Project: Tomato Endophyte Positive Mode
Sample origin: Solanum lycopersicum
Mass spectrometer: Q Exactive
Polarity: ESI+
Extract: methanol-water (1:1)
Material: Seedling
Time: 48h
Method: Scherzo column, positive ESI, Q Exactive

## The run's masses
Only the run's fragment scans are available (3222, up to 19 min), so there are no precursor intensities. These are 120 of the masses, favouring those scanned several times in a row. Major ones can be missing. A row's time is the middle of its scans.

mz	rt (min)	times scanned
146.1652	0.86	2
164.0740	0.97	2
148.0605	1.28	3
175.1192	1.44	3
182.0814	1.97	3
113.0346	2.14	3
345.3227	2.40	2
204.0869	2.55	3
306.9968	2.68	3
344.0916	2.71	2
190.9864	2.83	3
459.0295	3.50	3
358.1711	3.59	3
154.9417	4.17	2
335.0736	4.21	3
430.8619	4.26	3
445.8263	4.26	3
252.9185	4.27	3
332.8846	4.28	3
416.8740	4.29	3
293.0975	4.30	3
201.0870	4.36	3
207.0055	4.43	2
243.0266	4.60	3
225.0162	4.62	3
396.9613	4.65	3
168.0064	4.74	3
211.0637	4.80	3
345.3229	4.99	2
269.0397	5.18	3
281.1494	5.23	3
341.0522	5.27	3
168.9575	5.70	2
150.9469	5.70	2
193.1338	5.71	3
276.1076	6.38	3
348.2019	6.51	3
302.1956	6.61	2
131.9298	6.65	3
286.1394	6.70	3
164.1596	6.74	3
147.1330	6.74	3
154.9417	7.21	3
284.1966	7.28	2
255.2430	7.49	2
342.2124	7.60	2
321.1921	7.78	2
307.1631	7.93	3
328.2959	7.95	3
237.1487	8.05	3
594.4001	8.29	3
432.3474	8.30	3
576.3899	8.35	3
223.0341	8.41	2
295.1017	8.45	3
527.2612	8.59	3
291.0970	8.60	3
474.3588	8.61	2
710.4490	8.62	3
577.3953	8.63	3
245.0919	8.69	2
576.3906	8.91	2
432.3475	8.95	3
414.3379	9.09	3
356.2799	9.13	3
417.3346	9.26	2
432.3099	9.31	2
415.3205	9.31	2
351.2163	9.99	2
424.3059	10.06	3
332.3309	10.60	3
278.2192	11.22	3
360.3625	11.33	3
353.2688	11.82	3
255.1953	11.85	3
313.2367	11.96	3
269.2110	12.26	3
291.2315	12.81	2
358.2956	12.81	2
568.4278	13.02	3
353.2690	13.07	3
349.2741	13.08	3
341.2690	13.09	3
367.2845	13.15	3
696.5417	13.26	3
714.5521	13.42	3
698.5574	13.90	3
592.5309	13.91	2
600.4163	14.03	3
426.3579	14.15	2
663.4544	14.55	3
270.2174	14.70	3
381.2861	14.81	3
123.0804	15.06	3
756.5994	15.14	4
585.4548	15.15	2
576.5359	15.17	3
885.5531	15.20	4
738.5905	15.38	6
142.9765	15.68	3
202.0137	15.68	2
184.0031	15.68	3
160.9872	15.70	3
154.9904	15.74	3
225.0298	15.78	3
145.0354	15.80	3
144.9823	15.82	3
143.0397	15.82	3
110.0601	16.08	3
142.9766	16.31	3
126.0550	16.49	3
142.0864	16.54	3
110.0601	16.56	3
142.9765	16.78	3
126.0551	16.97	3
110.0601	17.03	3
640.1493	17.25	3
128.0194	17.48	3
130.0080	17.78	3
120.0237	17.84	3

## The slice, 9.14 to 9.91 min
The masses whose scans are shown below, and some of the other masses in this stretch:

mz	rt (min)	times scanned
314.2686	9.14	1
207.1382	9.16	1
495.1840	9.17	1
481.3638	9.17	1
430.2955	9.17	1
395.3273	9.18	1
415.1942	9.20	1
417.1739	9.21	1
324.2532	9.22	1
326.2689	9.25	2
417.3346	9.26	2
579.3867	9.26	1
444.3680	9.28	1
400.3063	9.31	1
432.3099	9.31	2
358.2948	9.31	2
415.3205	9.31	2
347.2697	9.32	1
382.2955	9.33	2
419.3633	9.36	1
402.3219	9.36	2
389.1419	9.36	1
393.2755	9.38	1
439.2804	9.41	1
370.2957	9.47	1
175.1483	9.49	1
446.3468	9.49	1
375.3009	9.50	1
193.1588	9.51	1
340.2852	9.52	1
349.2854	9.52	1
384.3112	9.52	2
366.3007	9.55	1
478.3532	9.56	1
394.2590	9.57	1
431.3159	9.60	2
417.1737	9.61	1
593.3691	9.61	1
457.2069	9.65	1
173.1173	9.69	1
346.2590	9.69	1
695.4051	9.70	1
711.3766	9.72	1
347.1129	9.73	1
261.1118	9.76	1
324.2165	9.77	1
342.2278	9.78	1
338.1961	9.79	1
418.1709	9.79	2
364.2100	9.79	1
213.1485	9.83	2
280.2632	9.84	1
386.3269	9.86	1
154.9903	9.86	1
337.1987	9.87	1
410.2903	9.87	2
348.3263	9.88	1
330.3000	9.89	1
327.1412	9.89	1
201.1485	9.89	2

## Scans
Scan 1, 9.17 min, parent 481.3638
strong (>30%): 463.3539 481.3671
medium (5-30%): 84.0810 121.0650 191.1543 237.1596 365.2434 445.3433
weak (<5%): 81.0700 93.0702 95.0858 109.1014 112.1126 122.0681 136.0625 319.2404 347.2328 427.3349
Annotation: Best ion formula, uncertain: C27H49N2O5+. Estimated probability 0.89.
Peak formulas, by exact mass:
  m/z 81.0700 C6H9+
  m/z 84.0810 C5H10N+
  m/z 93.0702 C7H9+
  m/z 95.0858 C7H11+
  m/z 109.1014 C8H13+
  m/z 112.1126 C7H14N+
  m/z 121.0650 C8H9O+
  m/z 191.1543 C12H19N2+
  m/z 237.1596 C13H21N2O2+
  m/z 365.2434 C20H33N2O4+
  m/z 445.3433 C27H45N2O3+
  m/z 463.3539 C27H47N2O4+
  m/z 481.3671 precursor

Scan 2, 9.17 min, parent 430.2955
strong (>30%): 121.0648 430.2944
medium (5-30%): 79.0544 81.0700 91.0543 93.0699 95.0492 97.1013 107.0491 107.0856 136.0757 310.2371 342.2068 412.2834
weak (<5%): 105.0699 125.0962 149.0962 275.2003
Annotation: Ion formula C26H40NO4+; adduct and structure open. Estimated probability 0.99.
Peak formulas, by exact mass:
  m/z 79.0544 C6H7+
  m/z 81.0700 C6H9+
  m/z 91.0543 C7H7+
  m/z 93.0699 C7H9+
  m/z 95.0492 C6H7O+
  m/z 97.1013 C7H13+
  m/z 105.0699 C8H9+
  m/z 107.0491 C7H7O+
  m/z 107.0856 C8H11+
  m/z 121.0648 C8H9O+
  m/z 125.0962 C8H13O+
  m/z 136.0757 C8H10NO+
  m/z 149.0962 C10H13O+
  m/z 275.2003 C18H27O2+
  m/z 310.2371 C18H32NO3+
  m/z 342.2068 C21H28NO3+
  m/z 412.2834 C26H38NO3+
  m/z 430.2944 precursor

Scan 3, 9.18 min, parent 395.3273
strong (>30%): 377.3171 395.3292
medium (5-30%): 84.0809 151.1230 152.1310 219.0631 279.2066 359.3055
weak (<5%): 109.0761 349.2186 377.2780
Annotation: C23H43N2O3+; most likely C23H42N2O3 as [M+H]+. No structure assigned. Estimated probability 0.72.
Peak formulas, by exact mass:
  m/z 84.0809 C5H10N+
  m/z 109.0761 C6H9N2+
  m/z 151.1230 C9H15N2+
  m/z 279.2066 C16H27N2O2+
  m/z 359.3055 C23H39N2O+
  m/z 377.3171 C23H41N2O2+
  m/z 395.3292 precursor

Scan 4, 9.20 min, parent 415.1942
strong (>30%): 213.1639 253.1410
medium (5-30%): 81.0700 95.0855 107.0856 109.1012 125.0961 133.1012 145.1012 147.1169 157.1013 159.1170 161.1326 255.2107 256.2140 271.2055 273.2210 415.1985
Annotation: Neutral losses: C6H10O5 to 253.1410. Fragments with one fitting formula: 161.1326 C12H17+, 159.1170 C12H15+, 157.1013 C12H13+, 147.1169 C11H15+, 145.1012 C11H13+, 133.1012 C10H13+, 109.1012 C8H13+, 107.0856 C8H11+, 95.0855 C7H11+, 81.0700 C6H9+. No formula scored well. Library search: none.

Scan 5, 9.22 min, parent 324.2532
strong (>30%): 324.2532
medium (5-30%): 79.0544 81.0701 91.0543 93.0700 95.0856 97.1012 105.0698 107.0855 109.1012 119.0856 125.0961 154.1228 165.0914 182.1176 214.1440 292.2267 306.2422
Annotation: Ion formula C19H34NO3+; adduct and structure open. Estimated probability 0.99.
Peak formulas, by exact mass:
  m/z 79.0544 C6H7+
  m/z 81.0701 C6H9+
  m/z 91.0543 C7H7+
  m/z 93.0700 C7H9+
  m/z 95.0856 C7H11+
  m/z 97.1012 C7H13+
  m/z 105.0698 C8H9+
  m/z 107.0855 C8H11+
  m/z 109.1012 C8H13+
  m/z 119.0856 C9H11+
  m/z 125.0961 C8H13O+
  m/z 154.1228 C9H16NO+
  m/z 165.0914 C10H13O2+
  m/z 182.1176 C10H16NO2+
  m/z 214.1440 C11H20NO3+
  m/z 292.2267 C18H30NO2+
  m/z 306.2422 C19H32NO2+
  m/z 324.2532 precursor

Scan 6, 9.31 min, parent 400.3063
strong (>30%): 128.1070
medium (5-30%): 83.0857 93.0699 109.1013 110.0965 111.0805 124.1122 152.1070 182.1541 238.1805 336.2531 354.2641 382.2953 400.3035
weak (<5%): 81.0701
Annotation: Best ion formula, uncertain: C22H42NO5+. Estimated probability 0.50.
Peak formulas, by exact mass:
  m/z 81.0701 C6H9+
  m/z 83.0857 C6H11+
  m/z 93.0699 C7H9+
  m/z 109.1013 C8H13+
  m/z 110.0965 C7H12N+
  m/z 111.0805 C7H11O+
  m/z 124.1122 C8H14N+
  m/z 128.1070 C7H14NO+
  m/z 152.1070 C9H14NO+
  m/z 182.1541 C11H20NO+
  m/z 238.1805 C14H24NO2+
  m/z 336.2531 C20H34NO3+
  m/z 354.2641 C20H36NO4+
  m/z 382.2953 C22H40NO4+
  m/z 400.3035 precursor

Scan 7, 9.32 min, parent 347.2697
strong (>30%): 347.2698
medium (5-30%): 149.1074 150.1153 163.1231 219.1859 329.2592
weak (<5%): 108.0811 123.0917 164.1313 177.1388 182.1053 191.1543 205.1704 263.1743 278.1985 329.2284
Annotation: Ion formula C21H35N2O2+; adduct and structure open. Estimated probability 0.99.
Peak formulas, by exact mass:
  m/z 108.0811 C7H10N+
  m/z 123.0917 C7H11N2+
  m/z 149.1074 C9H13N2+
  m/z 150.1153 C9H14N2+•
  m/z 163.1231 C10H15N2+
  m/z 177.1388 C11H17N2+
  m/z 191.1543 C12H19N2+
  m/z 205.1704 C13H21N2+
  m/z 219.1859 C14H23N2+
  m/z 263.1743 C15H23N2O2+
  m/z 278.1985 C16H26N2O2+•
  m/z 329.2592 C21H33N2O+
  m/z 347.2698 precursor

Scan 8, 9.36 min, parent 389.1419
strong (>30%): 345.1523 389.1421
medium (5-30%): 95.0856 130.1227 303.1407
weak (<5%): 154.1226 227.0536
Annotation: C15H26NaO10+; most likely C15H26O10 as [M+Na]+. No structure assigned. Estimated probability 0.97. Class: Fatty Acyls.
Peak formulas, by exact mass:
  m/z 95.0856 C7H11+
  m/z 227.0536 C8H12NaO6+
  m/z 303.1407 C12H24NaO7+
  m/z 345.1523 C14H26NaO8+
  m/z 389.1421 precursor

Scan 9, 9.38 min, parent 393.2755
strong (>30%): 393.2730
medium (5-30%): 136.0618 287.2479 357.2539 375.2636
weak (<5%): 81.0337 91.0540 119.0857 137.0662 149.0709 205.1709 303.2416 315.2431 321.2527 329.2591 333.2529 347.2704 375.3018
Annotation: Best ion formula, uncertain: C22H37N2O4+. Estimated probability 0.70.
Peak formulas, by exact mass:
  m/z 81.0337 C5H5O+
  m/z 91.0540 C7H7+
  m/z 119.0857 C9H11+
  m/z 149.0709 C8H9N2O+
  m/z 205.1709 C13H21N2+
  m/z 287.2479 C19H31N2+
  m/z 315.2431 C20H31N2O+
  m/z 321.2527 C19H33N2O2+
  m/z 329.2591 C21H33N2O+
  m/z 333.2529 C20H33N2O2+
  m/z 347.2704 C21H35N2O2+
  m/z 357.2539 C22H33N2O2+
  m/z 375.2636 C22H35N2O3+
  m/z 393.2730 precursor

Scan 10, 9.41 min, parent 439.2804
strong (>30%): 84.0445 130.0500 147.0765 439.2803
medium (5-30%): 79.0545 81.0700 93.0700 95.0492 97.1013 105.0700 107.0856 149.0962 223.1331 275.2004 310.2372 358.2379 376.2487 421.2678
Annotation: C23H39N2O6+; most likely C23H38N2O6 as [M+H]+. No structure assigned. Estimated probability 0.79. Class: Carboxylic acids and derivatives.
Peak formulas, by exact mass:
  m/z 79.0545 C6H7+
  m/z 81.0700 C6H9+
  m/z 84.0445 C4H6NO+
  m/z 93.0700 C7H9+
  m/z 95.0492 C6H7O+
  m/z 97.1013 C7H13+
  m/z 105.0700 C8H9+
  m/z 107.0856 C8H11+
  m/z 130.0500 C5H8NO3+
  m/z 147.0765 C5H11N2O3+
  m/z 149.0962 C10H13O+
  m/z 223.1331 C13H19O3+
  m/z 275.2004 C18H27O2+
  m/z 310.2372 C18H32NO3+
  m/z 358.2379 C22H32NO3+
  m/z 376.2487 C22H34NO4+
  m/z 421.2678 C23H37N2O5+
  m/z 439.2803 precursor

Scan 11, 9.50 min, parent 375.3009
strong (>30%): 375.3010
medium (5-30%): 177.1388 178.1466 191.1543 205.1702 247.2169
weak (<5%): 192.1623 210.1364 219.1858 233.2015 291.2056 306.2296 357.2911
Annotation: C23H39N2O2+; most likely C23H38N2O2 as [M+H]+. No structure assigned. Estimated probability 0.71.
Peak formulas, by exact mass:
  m/z 177.1388 C11H17N2+
  m/z 178.1466 C11H18N2+•
  m/z 191.1543 C12H19N2+
  m/z 205.1702 C13H21N2+
  m/z 219.1858 C14H23N2+
  m/z 233.2015 C15H25N2+
  m/z 247.2169 C16H27N2+
  m/z 291.2056 C17H27N2O2+
  m/z 357.2911 C23H37N2O+
  m/z 375.3010 precursor

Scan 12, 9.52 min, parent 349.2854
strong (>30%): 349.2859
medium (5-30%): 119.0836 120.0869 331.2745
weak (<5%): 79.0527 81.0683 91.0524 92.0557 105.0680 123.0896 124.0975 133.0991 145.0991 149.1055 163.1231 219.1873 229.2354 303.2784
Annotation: Best ion formula, uncertain: C21H37N2O2+.

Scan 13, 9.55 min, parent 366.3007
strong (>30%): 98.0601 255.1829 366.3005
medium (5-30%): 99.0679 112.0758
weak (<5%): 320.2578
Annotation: Best ion formula, uncertain: C22H40NO3+. Estimated probability 0.78.
Peak formulas, by exact mass:
  m/z 98.0601 C5H8NO+
  m/z 112.0758 C6H10NO+
  m/z 320.2578 C20H34NO2+
  m/z 366.3005 precursor

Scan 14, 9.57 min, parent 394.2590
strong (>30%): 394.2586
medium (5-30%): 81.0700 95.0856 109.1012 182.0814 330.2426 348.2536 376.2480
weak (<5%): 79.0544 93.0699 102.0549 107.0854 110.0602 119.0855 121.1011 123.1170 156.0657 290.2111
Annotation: Ion formula C22H36NO5+; adduct and structure open. Estimated probability 0.99.
Peak formulas, by exact mass:
  m/z 79.0544 C6H7+
  m/z 81.0700 C6H9+
  m/z 93.0699 C7H9+
  m/z 95.0856 C7H11+
  m/z 102.0549 C4H8NO2+
  m/z 107.0854 C8H11+
  m/z 109.1012 C8H13+
  m/z 110.0602 C6H8NO+
  m/z 119.0855 C9H11+
  m/z 121.1011 C9H13+
  m/z 123.1170 C9H15+
  m/z 156.0657 C7H10NO3+
  m/z 182.0814 C9H12NO3+
  m/z 290.2111 C18H28NO2+
  m/z 330.2426 C21H32NO2+
  m/z 348.2536 C21H34NO3+
  m/z 376.2480 C22H34NO4+
  m/z 394.2586 precursor

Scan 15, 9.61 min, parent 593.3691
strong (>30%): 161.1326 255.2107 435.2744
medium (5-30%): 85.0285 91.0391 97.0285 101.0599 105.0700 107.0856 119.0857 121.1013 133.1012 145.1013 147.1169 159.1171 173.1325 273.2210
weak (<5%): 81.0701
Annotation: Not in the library, but it fragments like Timosaponin a1 (CC1CCC2(OC1)OC1CC3C4CCC5CC(OC6OC(CO)C(O)C(O)C6O)CCC5(C)C4CCC3(C)C1C2C) offset by +13.9793 = +O -H2. Formula C33H52O9, [M+H]+. Likely change: CH2 oxidized to a carbonyl. The link is tentative.
Peak formulas, by exact mass:
  m/z 81.0701 C6H9+
  m/z 85.0285 C4H5O2+
  m/z 91.0391 C3H7O3+
  m/z 97.0285 C5H5O2+
  m/z 105.0700 C8H9+
  m/z 107.0856 C8H11+
  m/z 119.0857 C9H11+
  m/z 121.1013 C9H13+
  m/z 133.1012 C10H13+
  m/z 145.1013 C11H13+
  m/z 147.1169 C11H15+
  m/z 159.1171 C12H15+
  m/z 161.1326 C12H17+
  m/z 173.1325 C13H17+
  m/z 255.2107 C19H27+
  m/z 273.2210 C19H29O+
  m/z 435.2744 C25H39O6+

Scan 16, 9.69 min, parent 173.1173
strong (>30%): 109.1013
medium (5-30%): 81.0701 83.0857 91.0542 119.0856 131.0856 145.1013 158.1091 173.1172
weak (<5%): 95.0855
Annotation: C9H17O3+; most likely C9H16O3 as [M+H]+. No structure assigned. Estimated probability 0.95.
Candidates for C9H16O3 [M+H]+, with the chance of each:
  FA 9:1+1O, O=CCCCCCCCC(=O)O: 0.08
  8-oxo-nonanoic acid, CC(=O)CCCCCCC(=O)O: 0.03
  other: 0.89
Peak formulas, by exact mass:
  m/z 81.0701 C6H9+
  m/z 83.0857 C6H11+
  m/z 91.0542 C7H7+
  m/z 95.0855 C7H11+
  m/z 109.1013 C8H13+
  m/z 119.0856 C9H11+
  m/z 173.1172 precursor

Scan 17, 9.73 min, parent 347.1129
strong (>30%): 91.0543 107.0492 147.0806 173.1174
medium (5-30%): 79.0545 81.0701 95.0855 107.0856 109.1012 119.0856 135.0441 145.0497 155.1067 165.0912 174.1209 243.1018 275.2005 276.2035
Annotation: Best ion formula, uncertain: C18H19O7+. Estimated probability 0.54.
Peak formulas, by exact mass:
  m/z 79.0545 C6H7+
  m/z 81.0701 C6H9+
  m/z 91.0543 C7H7+
  m/z 95.0855 C7H11+
  m/z 107.0492 C7H7O+
  m/z 107.0856 C8H11+
  m/z 109.1012 C8H13+
  m/z 119.0856 C9H11+
  m/z 135.0441 C8H7O2+
  m/z 145.0497 C6H9O4+
  m/z 147.0806 C10H11O+
  m/z 165.0912 C10H13O2+
  m/z 243.1018 C15H15O3+

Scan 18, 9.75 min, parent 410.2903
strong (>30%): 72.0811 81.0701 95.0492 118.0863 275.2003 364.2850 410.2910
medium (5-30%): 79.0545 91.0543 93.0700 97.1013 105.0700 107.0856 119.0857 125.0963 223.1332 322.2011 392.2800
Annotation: C23H40NO5+; most likely C23H39NO5 as [M+H]+. No structure assigned. Estimated probability 0.77.
Peak formulas, by exact mass:
  m/z 72.0811 C4H10N+
  m/z 79.0545 C6H7+
  m/z 81.0701 C6H9+
  m/z 91.0543 C7H7+
  m/z 93.0700 C7H9+
  m/z 95.0492 C6H7O+
  m/z 97.1013 C7H13+
  m/z 105.0700 C8H9+
  m/z 107.0856 C8H11+
  m/z 118.0863 C5H12NO2+
  m/z 119.0857 C9H11+
  m/z 125.0963 C8H13O+
  m/z 223.1332 C13H19O3+
  m/z 275.2003 C18H27O2+
  m/z 322.2011 C18H28NO4+
  m/z 364.2850 C22H38NO3+
  m/z 392.2800 C23H38NO4+
  m/z 410.2910 precursor

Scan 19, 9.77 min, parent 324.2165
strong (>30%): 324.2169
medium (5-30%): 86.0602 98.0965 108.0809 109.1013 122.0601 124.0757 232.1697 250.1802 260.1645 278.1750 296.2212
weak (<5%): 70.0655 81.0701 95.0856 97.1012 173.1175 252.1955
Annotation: Best ion formula, uncertain: C18H30NO4+. Estimated probability 0.74.
Peak formulas, by exact mass:
  m/z 70.0655 C4H8N+
  m/z 81.0701 C6H9+
  m/z 86.0602 C4H8NO+
  m/z 95.0856 C7H11+
  m/z 97.1012 C7H13+
  m/z 98.0965 C6H12N+
  m/z 108.0809 C7H10N+
  m/z 109.1013 C8H13+
  m/z 122.0601 C7H8NO+
  m/z 124.0757 C7H10NO+
  m/z 173.1175 C9H17O3+
  m/z 232.1697 C15H22NO+
  m/z 250.1802 C15H24NO2+
  m/z 252.1955 C15H26NO2+
  m/z 260.1645 C16H22NO2+
  m/z 278.1750 C16H24NO3+
  m/z 296.2212 C17H30NO3+
  m/z 324.2169 precursor

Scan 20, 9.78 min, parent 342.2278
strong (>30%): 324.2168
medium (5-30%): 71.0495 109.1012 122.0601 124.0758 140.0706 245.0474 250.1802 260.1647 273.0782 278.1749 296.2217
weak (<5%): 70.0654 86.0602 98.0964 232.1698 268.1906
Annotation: Ion formula C18H32NO5+; adduct and structure open. Estimated probability 0.99.
Peak formulas, by exact mass:
  m/z 70.0654 C4H8N+
  m/z 71.0495 C4H7O+
  m/z 86.0602 C4H8NO+
  m/z 98.0964 C6H12N+
  m/z 109.1012 C8H13+
  m/z 122.0601 C7H8NO+
  m/z 124.0758 C7H10NO+
  m/z 140.0706 C7H10NO2+
  m/z 232.1698 C15H22NO+
  m/z 250.1802 C15H24NO2+
  m/z 260.1647 C16H22NO2+
  m/z 268.1906 C15H26NO3+
  m/z 278.1749 C16H24NO3+
  m/z 296.2217 C17H30NO3+
  m/z 324.2168 C18H30NO4+

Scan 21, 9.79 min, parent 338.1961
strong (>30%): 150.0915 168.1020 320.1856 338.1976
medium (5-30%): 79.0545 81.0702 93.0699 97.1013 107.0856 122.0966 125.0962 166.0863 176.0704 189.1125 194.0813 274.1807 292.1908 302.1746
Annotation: Ion formula C18H28NO5+; adduct and structure open. Estimated probability 1.00.
Peak formulas, by exact mass:
  m/z 79.0545 C6H7+
  m/z 81.0702 C6H9+
  m/z 93.0699 C7H9+
  m/z 97.1013 C7H13+
  m/z 107.0856 C8H11+
  m/z 122.0966 C8H12N+
  m/z 125.0962 C8H13O+
  m/z 150.0915 C9H12NO+
  m/z 166.0863 C9H12NO2+
  m/z 168.1020 C9H14NO2+
  m/z 176.0704 C10H10NO2+
  m/z 189.1125 C9H17O4+
  m/z 194.0813 C10H12NO3+
  m/z 274.1807 C17H24NO2+
  m/z 292.1908 C17H26NO3+
  m/z 302.1746 C18H24NO3+
  m/z 320.1856 C18H26NO4+
  m/z 338.1976 precursor

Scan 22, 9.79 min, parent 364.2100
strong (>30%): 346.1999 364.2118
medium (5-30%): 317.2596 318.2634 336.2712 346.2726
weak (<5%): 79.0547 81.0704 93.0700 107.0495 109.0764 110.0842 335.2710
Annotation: Ion formula C18H31NNaO5+; adduct and structure open. This ion alone may not settle the call.

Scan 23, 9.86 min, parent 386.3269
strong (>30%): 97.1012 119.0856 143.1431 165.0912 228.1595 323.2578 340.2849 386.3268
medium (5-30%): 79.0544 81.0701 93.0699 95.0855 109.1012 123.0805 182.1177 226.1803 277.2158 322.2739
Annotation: Ion formula C22H44NO4+; adduct and structure open. Estimated probability 0.90.
Peak formulas, by exact mass:
  m/z 79.0544 C6H7+
  m/z 81.0701 C6H9+
  m/z 93.0699 C7H9+
  m/z 95.0855 C7H11+
  m/z 97.1012 C7H13+
  m/z 109.1012 C8H13+
  m/z 119.0856 C9H11+
  m/z 123.0805 C8H11O+
  m/z 143.1431 C9H19O+
  m/z 165.0912 C10H13O2+
  m/z 182.1177 C10H16NO2+
  m/z 226.1803 C13H24NO2+
  m/z 228.1595 C12H22NO3+
  m/z 322.2739 C20H36NO2+
  m/z 323.2578 C20H35O3+
  m/z 340.2849 C20H38NO3+
  m/z 386.3268 precursor

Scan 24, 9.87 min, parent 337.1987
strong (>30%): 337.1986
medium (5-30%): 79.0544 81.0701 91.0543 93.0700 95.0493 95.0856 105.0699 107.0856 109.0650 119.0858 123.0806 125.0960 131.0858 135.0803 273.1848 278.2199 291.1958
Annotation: Best ion formula, uncertain: C17H30NaO5+. Estimated probability 0.54.
Peak formulas, by exact mass:
  m/z 79.0544 C6H7+
  m/z 81.0701 C6H9+
  m/z 91.0543 C7H7+
  m/z 93.0700 C7H9+
  m/z 95.0493 C6H7O+
  m/z 95.0856 C7H11+
  m/z 105.0699 C8H9+
  m/z 107.0856 C8H11+
  m/z 109.0650 C7H9O+
  m/z 119.0858 C9H11+
  m/z 123.0806 C8H11O+
  m/z 125.0960 C8H13O+
  m/z 131.0858 C10H11+
  m/z 135.0803 C9H11O+
  m/z 337.1986 precursor

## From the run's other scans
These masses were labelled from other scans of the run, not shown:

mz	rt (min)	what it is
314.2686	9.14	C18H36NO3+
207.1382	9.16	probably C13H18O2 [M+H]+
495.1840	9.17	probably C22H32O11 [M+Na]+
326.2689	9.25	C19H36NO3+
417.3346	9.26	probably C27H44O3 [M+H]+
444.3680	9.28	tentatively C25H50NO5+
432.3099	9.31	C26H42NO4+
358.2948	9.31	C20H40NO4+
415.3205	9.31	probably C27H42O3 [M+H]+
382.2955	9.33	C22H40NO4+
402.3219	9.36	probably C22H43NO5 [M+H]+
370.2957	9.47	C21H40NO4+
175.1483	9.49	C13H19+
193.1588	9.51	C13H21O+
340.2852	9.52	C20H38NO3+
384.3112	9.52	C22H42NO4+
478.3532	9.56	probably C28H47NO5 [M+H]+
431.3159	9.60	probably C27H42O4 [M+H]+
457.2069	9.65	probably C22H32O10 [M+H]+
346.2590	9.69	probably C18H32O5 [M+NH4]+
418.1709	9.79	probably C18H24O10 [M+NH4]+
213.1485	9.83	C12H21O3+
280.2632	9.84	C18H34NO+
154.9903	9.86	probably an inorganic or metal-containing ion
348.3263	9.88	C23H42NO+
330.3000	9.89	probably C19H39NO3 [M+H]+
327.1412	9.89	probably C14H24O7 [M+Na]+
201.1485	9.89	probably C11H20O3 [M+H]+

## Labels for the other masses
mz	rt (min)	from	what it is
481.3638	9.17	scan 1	tentatively C27H49N2O5+
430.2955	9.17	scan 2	C26H40NO4+
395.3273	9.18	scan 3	probably C23H42N2O3 [M+H]+
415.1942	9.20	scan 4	unknown
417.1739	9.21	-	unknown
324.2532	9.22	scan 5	C19H34NO3+
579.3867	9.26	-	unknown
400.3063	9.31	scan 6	tentatively C22H42NO5+
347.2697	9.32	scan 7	C21H35N2O2+
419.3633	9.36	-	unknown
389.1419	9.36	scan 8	probably C15H26O10 [M+Na]+
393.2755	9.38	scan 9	tentatively C22H37N2O4+
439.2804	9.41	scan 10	probably C23H38N2O6 [M+H]+
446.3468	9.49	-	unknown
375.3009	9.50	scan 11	probably C23H38N2O2 [M+H]+
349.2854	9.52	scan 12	tentatively C21H37N2O2+
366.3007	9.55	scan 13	tentatively C22H40NO3+
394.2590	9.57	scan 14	C22H36NO5+
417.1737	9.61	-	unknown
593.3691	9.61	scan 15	probably C33H52O9 [M+H]+
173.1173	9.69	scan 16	probably C9H16O3 [M+H]+
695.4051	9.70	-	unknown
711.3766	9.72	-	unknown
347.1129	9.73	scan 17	tentatively C18H19O7+
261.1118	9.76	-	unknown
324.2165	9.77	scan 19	tentatively C18H30NO4+
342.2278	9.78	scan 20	C18H32NO5+
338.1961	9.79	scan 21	C18H28NO5+
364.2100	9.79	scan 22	probably C18H31NNaO5+
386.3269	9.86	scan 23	C22H44NO4+
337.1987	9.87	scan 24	tentatively C17H30NaO5+
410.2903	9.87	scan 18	probably C23H39NO5 [M+H]+